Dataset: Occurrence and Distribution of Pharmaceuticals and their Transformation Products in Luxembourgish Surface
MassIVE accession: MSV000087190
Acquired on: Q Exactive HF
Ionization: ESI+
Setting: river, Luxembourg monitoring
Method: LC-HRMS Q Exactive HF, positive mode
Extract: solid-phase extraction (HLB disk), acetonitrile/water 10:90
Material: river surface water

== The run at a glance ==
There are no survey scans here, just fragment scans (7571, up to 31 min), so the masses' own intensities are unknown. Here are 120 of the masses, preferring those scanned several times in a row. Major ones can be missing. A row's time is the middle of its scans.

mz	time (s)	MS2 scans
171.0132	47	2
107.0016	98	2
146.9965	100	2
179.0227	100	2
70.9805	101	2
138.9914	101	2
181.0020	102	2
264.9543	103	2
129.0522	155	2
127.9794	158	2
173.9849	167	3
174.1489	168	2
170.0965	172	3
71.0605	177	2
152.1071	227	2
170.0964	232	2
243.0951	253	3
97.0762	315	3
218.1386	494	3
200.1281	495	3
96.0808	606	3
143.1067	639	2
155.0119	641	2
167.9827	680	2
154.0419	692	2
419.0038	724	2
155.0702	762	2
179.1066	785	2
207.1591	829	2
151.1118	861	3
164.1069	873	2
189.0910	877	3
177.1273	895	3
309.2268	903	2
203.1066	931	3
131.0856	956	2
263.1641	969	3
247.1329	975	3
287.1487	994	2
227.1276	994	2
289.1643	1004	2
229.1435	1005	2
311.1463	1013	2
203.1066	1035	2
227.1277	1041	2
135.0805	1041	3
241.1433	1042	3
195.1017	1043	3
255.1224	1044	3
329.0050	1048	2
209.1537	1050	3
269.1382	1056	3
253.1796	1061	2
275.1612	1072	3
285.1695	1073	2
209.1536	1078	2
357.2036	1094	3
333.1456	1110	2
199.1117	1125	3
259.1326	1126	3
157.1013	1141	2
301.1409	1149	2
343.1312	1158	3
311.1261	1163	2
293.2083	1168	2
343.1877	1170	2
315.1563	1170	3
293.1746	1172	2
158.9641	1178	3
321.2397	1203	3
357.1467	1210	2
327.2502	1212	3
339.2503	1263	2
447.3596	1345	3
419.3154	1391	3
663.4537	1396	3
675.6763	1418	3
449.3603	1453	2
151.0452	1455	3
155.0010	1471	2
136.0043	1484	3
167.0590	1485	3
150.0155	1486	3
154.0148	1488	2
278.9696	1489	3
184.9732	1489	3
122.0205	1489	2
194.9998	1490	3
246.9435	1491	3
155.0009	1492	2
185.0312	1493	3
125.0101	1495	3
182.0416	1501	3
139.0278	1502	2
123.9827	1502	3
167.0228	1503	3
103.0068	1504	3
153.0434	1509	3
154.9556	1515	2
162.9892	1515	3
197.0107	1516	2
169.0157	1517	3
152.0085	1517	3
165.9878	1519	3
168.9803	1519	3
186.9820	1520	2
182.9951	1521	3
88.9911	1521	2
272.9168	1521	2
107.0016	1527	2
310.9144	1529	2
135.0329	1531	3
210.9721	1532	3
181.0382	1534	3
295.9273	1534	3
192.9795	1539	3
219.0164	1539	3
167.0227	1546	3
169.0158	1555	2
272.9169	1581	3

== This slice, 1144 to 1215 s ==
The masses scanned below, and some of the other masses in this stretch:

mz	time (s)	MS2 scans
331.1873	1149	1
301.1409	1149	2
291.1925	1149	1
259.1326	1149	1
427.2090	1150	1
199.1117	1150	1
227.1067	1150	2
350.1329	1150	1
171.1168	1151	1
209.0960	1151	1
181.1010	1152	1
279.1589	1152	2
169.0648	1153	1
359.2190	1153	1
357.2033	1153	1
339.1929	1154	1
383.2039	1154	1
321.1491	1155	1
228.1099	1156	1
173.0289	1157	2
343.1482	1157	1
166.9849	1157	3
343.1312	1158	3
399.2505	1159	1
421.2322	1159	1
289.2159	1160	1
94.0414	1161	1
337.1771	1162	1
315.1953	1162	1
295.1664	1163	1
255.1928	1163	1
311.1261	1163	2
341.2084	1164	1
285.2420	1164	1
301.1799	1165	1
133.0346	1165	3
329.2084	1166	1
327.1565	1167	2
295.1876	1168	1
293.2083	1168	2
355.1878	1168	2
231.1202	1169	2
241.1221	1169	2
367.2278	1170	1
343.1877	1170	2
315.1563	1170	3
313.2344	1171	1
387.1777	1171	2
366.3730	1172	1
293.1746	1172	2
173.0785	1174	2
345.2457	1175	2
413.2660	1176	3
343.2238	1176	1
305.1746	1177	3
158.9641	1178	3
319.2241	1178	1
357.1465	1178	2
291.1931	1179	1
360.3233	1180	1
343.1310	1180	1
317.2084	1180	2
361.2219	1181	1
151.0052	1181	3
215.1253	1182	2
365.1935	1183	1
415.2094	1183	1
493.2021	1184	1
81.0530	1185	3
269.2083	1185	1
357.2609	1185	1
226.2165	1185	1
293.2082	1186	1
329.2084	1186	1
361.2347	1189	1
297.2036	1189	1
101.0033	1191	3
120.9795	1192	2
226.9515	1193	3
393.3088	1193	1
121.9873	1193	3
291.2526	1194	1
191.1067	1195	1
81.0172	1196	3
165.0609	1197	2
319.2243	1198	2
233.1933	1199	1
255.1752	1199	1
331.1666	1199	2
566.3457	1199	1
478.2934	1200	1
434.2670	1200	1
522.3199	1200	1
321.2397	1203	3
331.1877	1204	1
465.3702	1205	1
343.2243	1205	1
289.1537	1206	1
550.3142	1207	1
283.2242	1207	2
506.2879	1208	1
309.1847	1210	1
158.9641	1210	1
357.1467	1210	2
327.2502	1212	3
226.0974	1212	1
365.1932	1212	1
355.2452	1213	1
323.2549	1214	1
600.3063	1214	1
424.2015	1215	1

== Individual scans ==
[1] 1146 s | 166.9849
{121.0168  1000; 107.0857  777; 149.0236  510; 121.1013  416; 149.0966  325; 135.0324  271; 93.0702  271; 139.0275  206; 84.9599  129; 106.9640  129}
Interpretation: Reads as inorganic or metal-containing ion. This scan alone may not settle the call.

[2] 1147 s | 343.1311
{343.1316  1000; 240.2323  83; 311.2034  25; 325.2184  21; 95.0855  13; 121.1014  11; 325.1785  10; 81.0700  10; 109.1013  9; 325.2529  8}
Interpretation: Best ion formula, uncertain: C21H20NaO3+. Another ion of the same compound would help confirm this.

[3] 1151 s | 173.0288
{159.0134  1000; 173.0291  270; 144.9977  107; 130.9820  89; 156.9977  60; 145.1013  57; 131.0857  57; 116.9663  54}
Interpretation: Losses from the precursor: C2H4 to 144.9977.

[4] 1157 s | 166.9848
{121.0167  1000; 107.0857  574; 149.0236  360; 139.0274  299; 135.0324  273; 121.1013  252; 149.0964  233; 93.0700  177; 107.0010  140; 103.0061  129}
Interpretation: Reads as inorganic or metal-containing ion. This scan alone may not settle the call.

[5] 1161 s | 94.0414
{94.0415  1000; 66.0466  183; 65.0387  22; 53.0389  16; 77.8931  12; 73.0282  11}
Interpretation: Losses from the precursor: CO to 66.0466. By mass alone: 65.0387 C5H5+, 53.0389 C4H5+.

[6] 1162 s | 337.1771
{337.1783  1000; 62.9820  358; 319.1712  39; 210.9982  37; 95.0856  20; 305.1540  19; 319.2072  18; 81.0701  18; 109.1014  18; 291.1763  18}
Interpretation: Best ion formula, uncertain: C20H26NaO3+. This scan alone may not settle the call.

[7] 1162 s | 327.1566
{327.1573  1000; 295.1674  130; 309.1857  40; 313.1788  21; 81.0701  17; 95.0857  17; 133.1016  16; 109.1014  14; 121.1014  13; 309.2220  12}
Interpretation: Best ion formula, uncertain: C18H24NaO4+. This scan alone may not settle the call.

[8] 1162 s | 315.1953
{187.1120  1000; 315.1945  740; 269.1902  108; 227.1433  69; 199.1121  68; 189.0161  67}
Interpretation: Putatively 1,4a-dimethyl-9-oxo-7-propan-2-yl-3,4,10,10a-tetrahydro-2H-phenanthrene-1-carboxylic acid (C20H26O3, [M+H]+): CC(C)c1ccc2c(c1)C(=O)CC1C(C)(C(=O)O)CCCC21C. (Lipids and lipid-like molecules > Prenol lipids).
Peaks:
  m/z 187.1120 C13H15O+
  m/z 199.1121 C14H15O+
  m/z 227.1433 C16H19O+
  m/z 269.1902 C19H25O+
  m/z 315.1945 C20H27O3+ precursor

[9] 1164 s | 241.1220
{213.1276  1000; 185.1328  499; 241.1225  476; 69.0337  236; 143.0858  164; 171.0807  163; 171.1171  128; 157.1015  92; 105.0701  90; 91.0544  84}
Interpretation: Ion formula C16H17O2+; adduct and structure open.
Peaks:
  m/z 69.0337 C4H5O+
  m/z 91.0544 C7H7+
  m/z 105.0701 C8H9+
  m/z 143.0858 C11H11+
  m/z 157.1015 C12H13+
  m/z 171.0807 C12H11O+
  m/z 171.1171 C13H15+
  m/z 185.1328 C14H17+
  m/z 213.1276 C15H17O+
  m/z 241.1225 C16H17O2+ precursor

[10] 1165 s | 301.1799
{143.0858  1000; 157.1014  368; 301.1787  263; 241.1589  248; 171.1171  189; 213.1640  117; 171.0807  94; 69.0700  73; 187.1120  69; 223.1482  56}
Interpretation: Ion formula C19H25O3+; adduct and structure open.
Peaks:
  m/z 69.0700 C5H9+
  m/z 143.0858 C11H11+
  m/z 157.1014 C12H13+
  m/z 171.0807 C12H11O+
  m/z 171.1171 C13H15+
  m/z 187.1120 C13H15O+
  m/z 213.1640 C16H21+
  m/z 223.1482 C17H19+
  m/z 241.1589 C17H21O+
  m/z 301.1787 C19H25O3+ precursor

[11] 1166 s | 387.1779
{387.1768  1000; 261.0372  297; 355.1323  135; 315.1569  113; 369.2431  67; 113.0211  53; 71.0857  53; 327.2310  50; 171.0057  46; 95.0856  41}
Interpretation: Ion formula C20H28NaO6+; adduct and structure open.
Peaks:
  m/z 71.0857 C5H11+
  m/z 95.0856 C7H11+
  m/z 113.0211 C3H6NaO3+
  m/z 261.0372 C11H10NaO6+
  m/z 315.1569 C17H24NaO4+
  m/z 387.1768 C20H28NaO6+ precursor

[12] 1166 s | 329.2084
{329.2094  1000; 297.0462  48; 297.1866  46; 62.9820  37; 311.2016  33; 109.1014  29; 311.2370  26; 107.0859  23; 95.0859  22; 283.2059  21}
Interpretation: Best ion formula, uncertain: C19H30NaO3+. Another ion of the same compound would help confirm this.
Peaks:
  m/z 95.0859 C7H11+
  m/z 107.0859 C8H11+
  m/z 109.1014 C8H13+
  m/z 329.2094 C19H30NaO3+ precursor

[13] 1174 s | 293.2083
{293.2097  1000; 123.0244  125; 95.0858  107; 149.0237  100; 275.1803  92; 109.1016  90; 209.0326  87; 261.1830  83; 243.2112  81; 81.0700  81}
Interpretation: Best ion formula, uncertain: C16H30NaO3+. Another ion of the same compound would help confirm this.
Peaks:
  m/z 81.0700 C6H9+
  m/z 95.0858 C7H11+
  m/z 109.1016 C8H13+
  m/z 261.1830 C15H26NaO2+
  m/z 293.2097 C16H30NaO3+ precursor

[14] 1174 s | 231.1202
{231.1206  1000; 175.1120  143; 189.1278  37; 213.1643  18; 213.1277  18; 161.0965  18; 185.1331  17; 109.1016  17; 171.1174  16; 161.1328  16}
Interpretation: By mass alone: 171.1174 C13H15+.

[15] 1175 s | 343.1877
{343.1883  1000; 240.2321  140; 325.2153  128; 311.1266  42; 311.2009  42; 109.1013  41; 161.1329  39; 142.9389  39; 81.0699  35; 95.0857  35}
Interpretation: Best ion formula, uncertain: C19H28NaO4+. Another ion of the same compound would help confirm this.

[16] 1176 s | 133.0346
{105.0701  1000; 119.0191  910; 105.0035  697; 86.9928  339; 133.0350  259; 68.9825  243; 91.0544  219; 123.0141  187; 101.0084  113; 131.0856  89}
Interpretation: Probably not a sample metabolite as such: magnesium adduct ion, MgC3H9O4+.

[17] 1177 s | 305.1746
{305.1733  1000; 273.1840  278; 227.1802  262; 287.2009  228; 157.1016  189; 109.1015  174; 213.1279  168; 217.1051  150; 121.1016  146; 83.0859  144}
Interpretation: Best ion formula, uncertain: C18H25O4+. This scan alone may not settle the call.
Peaks:
  m/z 83.0859 C6H11+
  m/z 109.1015 C8H13+
  m/z 121.1016 C9H13+
  m/z 157.1016 C12H13+
  m/z 213.1279 C15H17O+
  m/z 227.1802 C17H23+
  m/z 305.1733 C18H25O4+ precursor
Candidates for C18H24O4 [M+H]+, with the chance of each:
  CCC1(C)OC1CCC(C)=CCOc1ccc2c(c1)OCO2, p=9%
  CC(=CCOc1ccc2c(c1)OCO2)CCC1(C)OC1(C)C, p=7%
  CCC(=CCOc1ccc2c(c1)OCO2)CCC1OC1(C)C, p=3%
  none of these, p=81%

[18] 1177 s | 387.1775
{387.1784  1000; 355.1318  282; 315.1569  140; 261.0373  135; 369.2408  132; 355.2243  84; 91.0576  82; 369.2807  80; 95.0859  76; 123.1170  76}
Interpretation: Best ion formula, uncertain: C20H28NaO6+.

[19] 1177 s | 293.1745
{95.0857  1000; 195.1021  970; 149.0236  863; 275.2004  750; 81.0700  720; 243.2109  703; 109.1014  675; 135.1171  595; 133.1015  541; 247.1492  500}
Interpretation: Best ion formula, uncertain: C17H25O4+.
Peaks:
  m/z 81.0700 C6H9+
  m/z 95.0857 C7H11+
  m/z 109.1014 C8H13+
  m/z 133.1015 C10H13+
  m/z 135.1171 C10H15+
  m/z 149.0236 C8H5O3+
  m/z 195.1021 C11H15O3+

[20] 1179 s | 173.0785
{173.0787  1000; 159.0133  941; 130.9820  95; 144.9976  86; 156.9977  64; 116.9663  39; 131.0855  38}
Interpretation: Best ion formula, uncertain: C6H14NaO4+. Another ion of the same compound would help confirm this.

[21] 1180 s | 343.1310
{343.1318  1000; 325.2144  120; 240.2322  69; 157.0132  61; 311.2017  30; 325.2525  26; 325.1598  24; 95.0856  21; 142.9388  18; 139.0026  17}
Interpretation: By mass alone: 95.0856 C7H11+.

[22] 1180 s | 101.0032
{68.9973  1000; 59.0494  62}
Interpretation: Ion formula C2H6NaOS+; adduct and structure open. Another ion of the same compound would help confirm this. Much of the strong signal is not assigned to this ion.

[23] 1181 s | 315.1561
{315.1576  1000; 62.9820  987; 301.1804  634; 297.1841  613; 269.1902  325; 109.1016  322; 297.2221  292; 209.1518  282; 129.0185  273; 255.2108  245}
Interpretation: Best ion formula, uncertain: C17H24NaO4+. This scan alone may not settle the call.
Peaks:
  m/z 109.1016 C8H13+
  m/z 129.0185 C5H5O4+
  m/z 315.1576 C17H24NaO4+ precursor

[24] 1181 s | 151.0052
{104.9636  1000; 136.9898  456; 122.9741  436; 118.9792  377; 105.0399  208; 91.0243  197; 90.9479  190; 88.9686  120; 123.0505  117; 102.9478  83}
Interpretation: Probably not a sample metabolite as such: iron adduct ion, FeC3H11O3+.

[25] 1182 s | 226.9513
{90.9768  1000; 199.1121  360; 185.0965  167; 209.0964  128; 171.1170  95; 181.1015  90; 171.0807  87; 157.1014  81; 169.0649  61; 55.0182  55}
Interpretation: Reads as salt cluster ion.

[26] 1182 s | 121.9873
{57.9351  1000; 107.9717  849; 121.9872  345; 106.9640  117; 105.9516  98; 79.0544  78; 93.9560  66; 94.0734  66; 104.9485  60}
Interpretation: Reads as inorganic or metal-containing ion.

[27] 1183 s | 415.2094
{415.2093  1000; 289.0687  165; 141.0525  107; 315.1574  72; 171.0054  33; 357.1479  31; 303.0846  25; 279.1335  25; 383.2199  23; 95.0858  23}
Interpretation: C22H32NaO6+; most likely C22H32O6 as [M+Na]+. No structure assigned.
Peaks:
  m/z 95.0858 C7H11+
  m/z 141.0525 C5H10NaO3+
  m/z 289.0687 C13H14NaO6+
  m/z 303.0846 C14H16NaO6+
  m/z 315.1574 C17H24NaO4+
  m/z 415.2093 C22H32NaO6+ precursor

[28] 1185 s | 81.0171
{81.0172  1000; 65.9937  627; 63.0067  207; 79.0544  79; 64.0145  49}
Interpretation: Losses from the precursor: H2O to 63.0067.

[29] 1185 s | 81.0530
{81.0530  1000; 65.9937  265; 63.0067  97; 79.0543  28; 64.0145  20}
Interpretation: Best ion formula, uncertain: C5H6N+. The selected precursor is its M+1 isotope peak.

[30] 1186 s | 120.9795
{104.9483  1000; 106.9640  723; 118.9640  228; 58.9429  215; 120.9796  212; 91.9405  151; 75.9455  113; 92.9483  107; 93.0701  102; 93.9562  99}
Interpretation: Reads as inorganic or metal-containing ion.

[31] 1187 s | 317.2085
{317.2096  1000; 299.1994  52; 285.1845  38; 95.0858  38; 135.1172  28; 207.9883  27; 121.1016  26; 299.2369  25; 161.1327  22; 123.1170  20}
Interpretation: Best ion formula, uncertain: C18H30NaO3+.
Peaks:
  m/z 95.0858 C7H11+
  m/z 121.1016 C9H13+
  m/z 123.1170 C9H15+
  m/z 135.1172 C10H15+
  m/z 161.1327 C12H17+
  m/z 299.1994 C18H28NaO2+
  m/z 317.2096 C18H30NaO3+ precursor

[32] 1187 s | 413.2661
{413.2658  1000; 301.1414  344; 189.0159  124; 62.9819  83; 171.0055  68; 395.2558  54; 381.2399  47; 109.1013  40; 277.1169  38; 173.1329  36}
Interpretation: [M+Na]+ of C24H38O4; a weak lead is Diisooctyl phthalate, CC(C)CCCCCOC(=O)c1ccccc1C(=O)OCCCCCC(C)C or something close to it. Class: Benzene and substituted derivatives.
Peaks:
  m/z 109.1013 C8H13+
  m/z 173.1329 C13H17+
  m/z 189.0159 C8H6NaO4+
  m/z 301.1414 C16H22NaO4+
  m/z 381.2399 C23H34NaO3+
  m/z 395.2558 C24H36NaO3+
  m/z 413.2658 C24H38NaO4+ precursor

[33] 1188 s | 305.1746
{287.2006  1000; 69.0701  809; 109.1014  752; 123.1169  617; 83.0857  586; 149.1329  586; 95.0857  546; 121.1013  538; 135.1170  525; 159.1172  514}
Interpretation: Best ion formula, uncertain: C18H25O4+. This scan alone may not settle the call.
Peaks:
  m/z 69.0701 C5H9+
  m/z 83.0857 C6H11+
  m/z 95.0857 C7H11+
  m/z 109.1014 C8H13+
  m/z 121.1013 C9H13+
  m/z 123.1169 C9H15+
  m/z 135.1170 C10H15+
  m/z 149.1329 C11H17+
  m/z 159.1172 C12H15+

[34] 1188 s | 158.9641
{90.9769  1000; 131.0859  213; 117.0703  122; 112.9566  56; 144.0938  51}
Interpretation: Reads as salt cluster ion.

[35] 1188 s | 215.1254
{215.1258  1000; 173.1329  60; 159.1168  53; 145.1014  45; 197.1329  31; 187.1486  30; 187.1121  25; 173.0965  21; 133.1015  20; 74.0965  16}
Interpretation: By mass alone: 74.0965 C4H12N+.

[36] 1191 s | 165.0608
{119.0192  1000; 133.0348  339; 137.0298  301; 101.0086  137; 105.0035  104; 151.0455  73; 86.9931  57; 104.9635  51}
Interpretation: Probably not a sample metabolite as such: magnesium adduct ion, MgC4H13O5+.

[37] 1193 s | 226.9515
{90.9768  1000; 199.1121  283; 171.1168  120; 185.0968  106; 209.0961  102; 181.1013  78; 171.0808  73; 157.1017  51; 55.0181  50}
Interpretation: Reads as salt cluster ion.

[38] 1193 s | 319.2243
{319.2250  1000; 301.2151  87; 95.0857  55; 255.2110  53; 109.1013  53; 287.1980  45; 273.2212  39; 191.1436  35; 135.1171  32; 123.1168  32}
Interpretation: Best ion formula, uncertain: C18H32NaO3+. This scan alone may not settle the call.
Peaks:
  m/z 95.0857 C7H11+
  m/z 109.1013 C8H13+
  m/z 123.1168 C9H15+
  m/z 135.1171 C10H15+
  m/z 191.1436 C13H19O+
  m/z 287.1980 C17H28NaO2+
  m/z 301.2151 C18H30NaO2+
  m/z 319.2250 C18H32NaO3+ precursor

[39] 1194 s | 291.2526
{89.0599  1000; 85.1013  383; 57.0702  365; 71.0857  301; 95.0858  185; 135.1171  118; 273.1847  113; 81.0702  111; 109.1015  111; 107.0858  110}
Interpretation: C16H35O4+; most likely C16H34O4 as [M+H]+. No structure assigned. Class: Organooxygen compounds.
Peaks:
  m/z 57.0702 C4H9+
  m/z 71.0857 C5H11+
  m/z 81.0702 C6H9+
  m/z 85.1013 C6H13+
  m/z 95.0858 C7H11+
  m/z 107.0858 C8H11+
  m/z 109.1015 C8H13+
  m/z 135.1171 C10H15+
Candidates for C16H34O4 [M+H]+, with the chance of each:
  2-[2-(2-decoxyethoxy)ethoxy]ethanol, CCCCCCCCCCOCCOCCOCCO, p=43%
  none of these, p=57%

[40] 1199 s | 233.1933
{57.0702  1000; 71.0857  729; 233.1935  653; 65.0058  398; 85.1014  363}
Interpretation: C13H29OS+; most likely C13H28OS as [M+H]+. No structure assigned.
Peaks:
  m/z 57.0702 C4H9+
  m/z 65.0058 CH5OS+
  m/z 71.0857 C5H11+
  m/z 85.1014 C6H13+
  m/z 233.1935 C13H29OS+ precursor
Candidates for C13H28OS [M+H]+, with the chance of each:
  1-methylsulfinyldodecane, CCCCCCCCCCCCS(C)=O, p=47%
  none of these, p=53%

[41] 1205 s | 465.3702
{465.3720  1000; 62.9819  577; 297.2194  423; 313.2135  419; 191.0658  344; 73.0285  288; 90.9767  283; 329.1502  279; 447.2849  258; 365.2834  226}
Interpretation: By mass alone: 73.0285 C3H5O2+.

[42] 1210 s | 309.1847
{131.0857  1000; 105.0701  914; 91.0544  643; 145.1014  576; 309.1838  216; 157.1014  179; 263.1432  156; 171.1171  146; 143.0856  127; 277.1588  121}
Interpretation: Ion formula C21H25O2+; adduct and structure open.
Peaks:
  m/z 91.0544 C7H7+
  m/z 105.0701 C8H9+
  m/z 131.0857 C10H11+
  m/z 143.0856 C11H11+
  m/z 145.1014 C11H13+
  m/z 157.1014 C12H13+
  m/z 171.1171 C13H15+
  m/z 263.1432 C19H19O+
  m/z 277.1588 C20H21O+
  m/z 309.1838 C21H25O2+ precursor

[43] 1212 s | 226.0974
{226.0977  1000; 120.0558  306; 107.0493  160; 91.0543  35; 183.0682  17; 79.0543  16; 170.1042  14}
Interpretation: Best structure, with high confidence: Drometrizole, Cc1ccc(O)c(-n2nc3ccccc3n2)c1 (C13H11N3O, [M+H]+). Class: Azoles.
Peaks:
  m/z 79.0543 C6H7+
  m/z 91.0543 C7H7+
  m/z 107.0493 C7H7O+ from *c1cc(C)ccc1O
  m/z 120.0558 C6H6N3+ from *n1nc2ccccc2n1
  m/z 226.0977 C13H12N3O+ precursor
Candidates for C13H11N3O [M+H]+, with the chance of each:
  Drometrizole, Cc1ccc(O)c(-n2nc3ccccc3n2)c1, p=94%
  none of these, p=6%

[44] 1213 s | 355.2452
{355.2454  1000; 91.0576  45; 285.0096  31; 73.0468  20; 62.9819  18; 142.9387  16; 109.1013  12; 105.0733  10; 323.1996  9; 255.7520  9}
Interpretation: Best ion formula, uncertain: C18H36NaO5+. Another ion of the same compound would help confirm this.

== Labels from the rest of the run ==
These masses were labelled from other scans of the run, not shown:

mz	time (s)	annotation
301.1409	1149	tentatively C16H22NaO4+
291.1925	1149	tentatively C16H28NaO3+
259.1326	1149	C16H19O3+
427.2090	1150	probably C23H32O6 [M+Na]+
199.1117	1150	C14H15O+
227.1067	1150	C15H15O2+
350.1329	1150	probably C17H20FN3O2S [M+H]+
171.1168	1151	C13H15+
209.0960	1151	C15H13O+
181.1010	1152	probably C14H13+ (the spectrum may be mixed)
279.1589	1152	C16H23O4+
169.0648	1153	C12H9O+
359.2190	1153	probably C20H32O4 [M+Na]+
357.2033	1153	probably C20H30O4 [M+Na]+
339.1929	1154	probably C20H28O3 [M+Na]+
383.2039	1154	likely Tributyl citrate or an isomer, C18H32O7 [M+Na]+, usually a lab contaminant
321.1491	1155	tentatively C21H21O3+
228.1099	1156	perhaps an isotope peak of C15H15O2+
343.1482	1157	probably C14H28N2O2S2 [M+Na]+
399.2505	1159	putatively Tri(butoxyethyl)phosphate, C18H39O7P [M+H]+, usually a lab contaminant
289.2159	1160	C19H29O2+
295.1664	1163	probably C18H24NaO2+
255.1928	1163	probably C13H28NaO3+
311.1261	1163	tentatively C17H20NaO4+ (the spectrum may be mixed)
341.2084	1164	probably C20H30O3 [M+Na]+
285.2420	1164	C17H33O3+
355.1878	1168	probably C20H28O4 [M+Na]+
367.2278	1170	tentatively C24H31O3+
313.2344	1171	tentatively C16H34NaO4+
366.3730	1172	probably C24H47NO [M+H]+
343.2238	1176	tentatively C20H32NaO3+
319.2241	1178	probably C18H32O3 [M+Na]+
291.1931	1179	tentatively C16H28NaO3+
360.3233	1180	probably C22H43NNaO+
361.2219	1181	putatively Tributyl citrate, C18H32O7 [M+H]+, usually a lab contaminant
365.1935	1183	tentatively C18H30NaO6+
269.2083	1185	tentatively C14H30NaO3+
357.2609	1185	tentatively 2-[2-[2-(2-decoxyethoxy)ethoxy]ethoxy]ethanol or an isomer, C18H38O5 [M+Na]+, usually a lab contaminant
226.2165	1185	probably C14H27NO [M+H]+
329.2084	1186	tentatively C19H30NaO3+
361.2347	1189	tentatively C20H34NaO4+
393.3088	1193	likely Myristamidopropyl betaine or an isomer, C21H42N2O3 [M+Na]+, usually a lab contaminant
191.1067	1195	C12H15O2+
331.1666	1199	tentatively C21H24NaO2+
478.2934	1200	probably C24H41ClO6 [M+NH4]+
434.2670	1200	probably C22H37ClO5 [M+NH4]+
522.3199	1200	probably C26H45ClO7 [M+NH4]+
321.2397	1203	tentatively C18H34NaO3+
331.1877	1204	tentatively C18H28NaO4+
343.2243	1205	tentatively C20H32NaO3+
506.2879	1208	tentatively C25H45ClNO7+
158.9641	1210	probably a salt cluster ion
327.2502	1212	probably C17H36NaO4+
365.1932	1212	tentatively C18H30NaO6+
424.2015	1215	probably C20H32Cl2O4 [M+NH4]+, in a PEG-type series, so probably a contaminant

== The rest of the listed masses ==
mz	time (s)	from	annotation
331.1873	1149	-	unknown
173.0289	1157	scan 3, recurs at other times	unknown (perhaps background, or a peak's tail)
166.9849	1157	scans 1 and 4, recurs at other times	probably an inorganic or metal-containing ion (perhaps background, or a peak's tail)
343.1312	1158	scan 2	tentatively C21H20NaO3+
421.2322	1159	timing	probably [M+Na]+ of the molecule that gives 399.2505 (putatively Tri(butoxyethyl)phosphate), usually a lab contaminant
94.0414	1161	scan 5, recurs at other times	unknown (perhaps background, or a peak's tail)
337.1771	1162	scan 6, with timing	probably [M+Na]+ of the molecule that gives 315.1953 (C20H26O3)
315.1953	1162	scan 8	putatively 1,4a-dimethyl-9-oxo-7-propan-2-yl-3,4,10,10a-tetrahydro-2H-phenanthrene-1-carboxylic acid, C20H26O3 [M+H]+
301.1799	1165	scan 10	C19H25O3+
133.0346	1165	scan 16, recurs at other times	probably a magnesium adduct ion (perhaps background, or a peak's tail)
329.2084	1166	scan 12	tentatively C19H30NaO3+
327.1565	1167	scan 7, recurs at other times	tentatively C18H24NaO4+ (perhaps background, or a peak's tail)
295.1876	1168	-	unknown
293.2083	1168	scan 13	tentatively C16H30NaO3+
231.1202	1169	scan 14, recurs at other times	unknown (perhaps background, or a peak's tail)
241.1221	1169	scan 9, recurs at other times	C16H17O2+ (perhaps background, or a peak's tail)
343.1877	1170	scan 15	tentatively C19H28NaO4+
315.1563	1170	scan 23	tentatively C17H24NaO4+
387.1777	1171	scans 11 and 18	C20H28NaO6+
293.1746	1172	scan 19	tentatively C17H25O4+
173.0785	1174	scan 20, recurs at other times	tentatively C6H14NaO4+ (perhaps background, or a peak's tail)
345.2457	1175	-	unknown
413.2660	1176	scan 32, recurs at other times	tentatively Diisooctyl phthalate or an isomer, C24H38O4 [M+Na]+, usually a lab contaminant (perhaps background, or a peak's tail)
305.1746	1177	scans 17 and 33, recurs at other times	tentatively C18H25O4+ (perhaps background, or a peak's tail)
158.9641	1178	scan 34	probably a salt cluster ion
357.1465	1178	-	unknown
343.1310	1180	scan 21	unknown
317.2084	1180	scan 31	tentatively C18H30NaO3+
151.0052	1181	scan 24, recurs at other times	probably an iron adduct ion (perhaps background, or a peak's tail)
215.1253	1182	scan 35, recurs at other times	unknown (perhaps background, or a peak's tail)
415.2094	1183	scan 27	probably C22H32O6 [M+Na]+
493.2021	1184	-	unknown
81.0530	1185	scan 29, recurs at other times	perhaps an isotope peak of C5H6N+ (perhaps background, or a peak's tail)
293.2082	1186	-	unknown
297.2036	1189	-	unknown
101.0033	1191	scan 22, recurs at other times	probably C2H6NaOS+ (the spectrum may be mixed) (perhaps background, or a peak's tail)
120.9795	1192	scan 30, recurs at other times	probably an inorganic or metal-containing ion (perhaps background, or a peak's tail)
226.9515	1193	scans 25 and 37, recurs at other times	probably a salt cluster ion (perhaps background, or a peak's tail)
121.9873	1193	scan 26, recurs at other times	probably an inorganic or metal-containing ion (perhaps background, or a peak's tail)
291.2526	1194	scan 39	probably C16H34O4 [M+H]+
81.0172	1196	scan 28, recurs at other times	unknown (perhaps background, or a peak's tail)
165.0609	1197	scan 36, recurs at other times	probably a magnesium adduct ion (perhaps background, or a peak's tail)
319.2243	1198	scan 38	tentatively C18H32NaO3+
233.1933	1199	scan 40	probably C13H28OS [M+H]+
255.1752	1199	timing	probably [M+Na]+ of the molecule that gives 233.1933 (C13H28OS)
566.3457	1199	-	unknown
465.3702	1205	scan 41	unknown
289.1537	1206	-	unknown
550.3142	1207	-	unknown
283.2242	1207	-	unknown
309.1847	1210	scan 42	C21H25O2+
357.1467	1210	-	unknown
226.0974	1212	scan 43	Drometrizole, C13H11N3O [M+H]+, usually a lab contaminant
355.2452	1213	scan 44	tentatively C18H36NaO5+
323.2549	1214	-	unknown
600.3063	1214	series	probably a PEG-type polymer or detergent, in a series 44.026 Da apart in neutral mass

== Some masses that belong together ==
- At 1159 s, 2 masses probably come from one molecule, putatively Tri(butoxyethyl)phosphate (C18H39O7P), usually a lab contaminant: 399.2505 [M+H]+ and 421.2322 [M+Na]+.
- At 1162 s, 2 masses probably come from one molecule, putatively 1,4a-dimethyl-9-oxo-7-propan-2-yl-3,4,10,10a-tetrahydro-2H-phenanthrene-1-carboxylic acid (C20H26O3): 315.1953 [M+H]+ and 337.1771 [M+Na]+.
- At 1199 s, 2 masses probably come from one molecule, C13H28OS: 233.1933 [M+H]+ and 255.1752 [M+Na]+.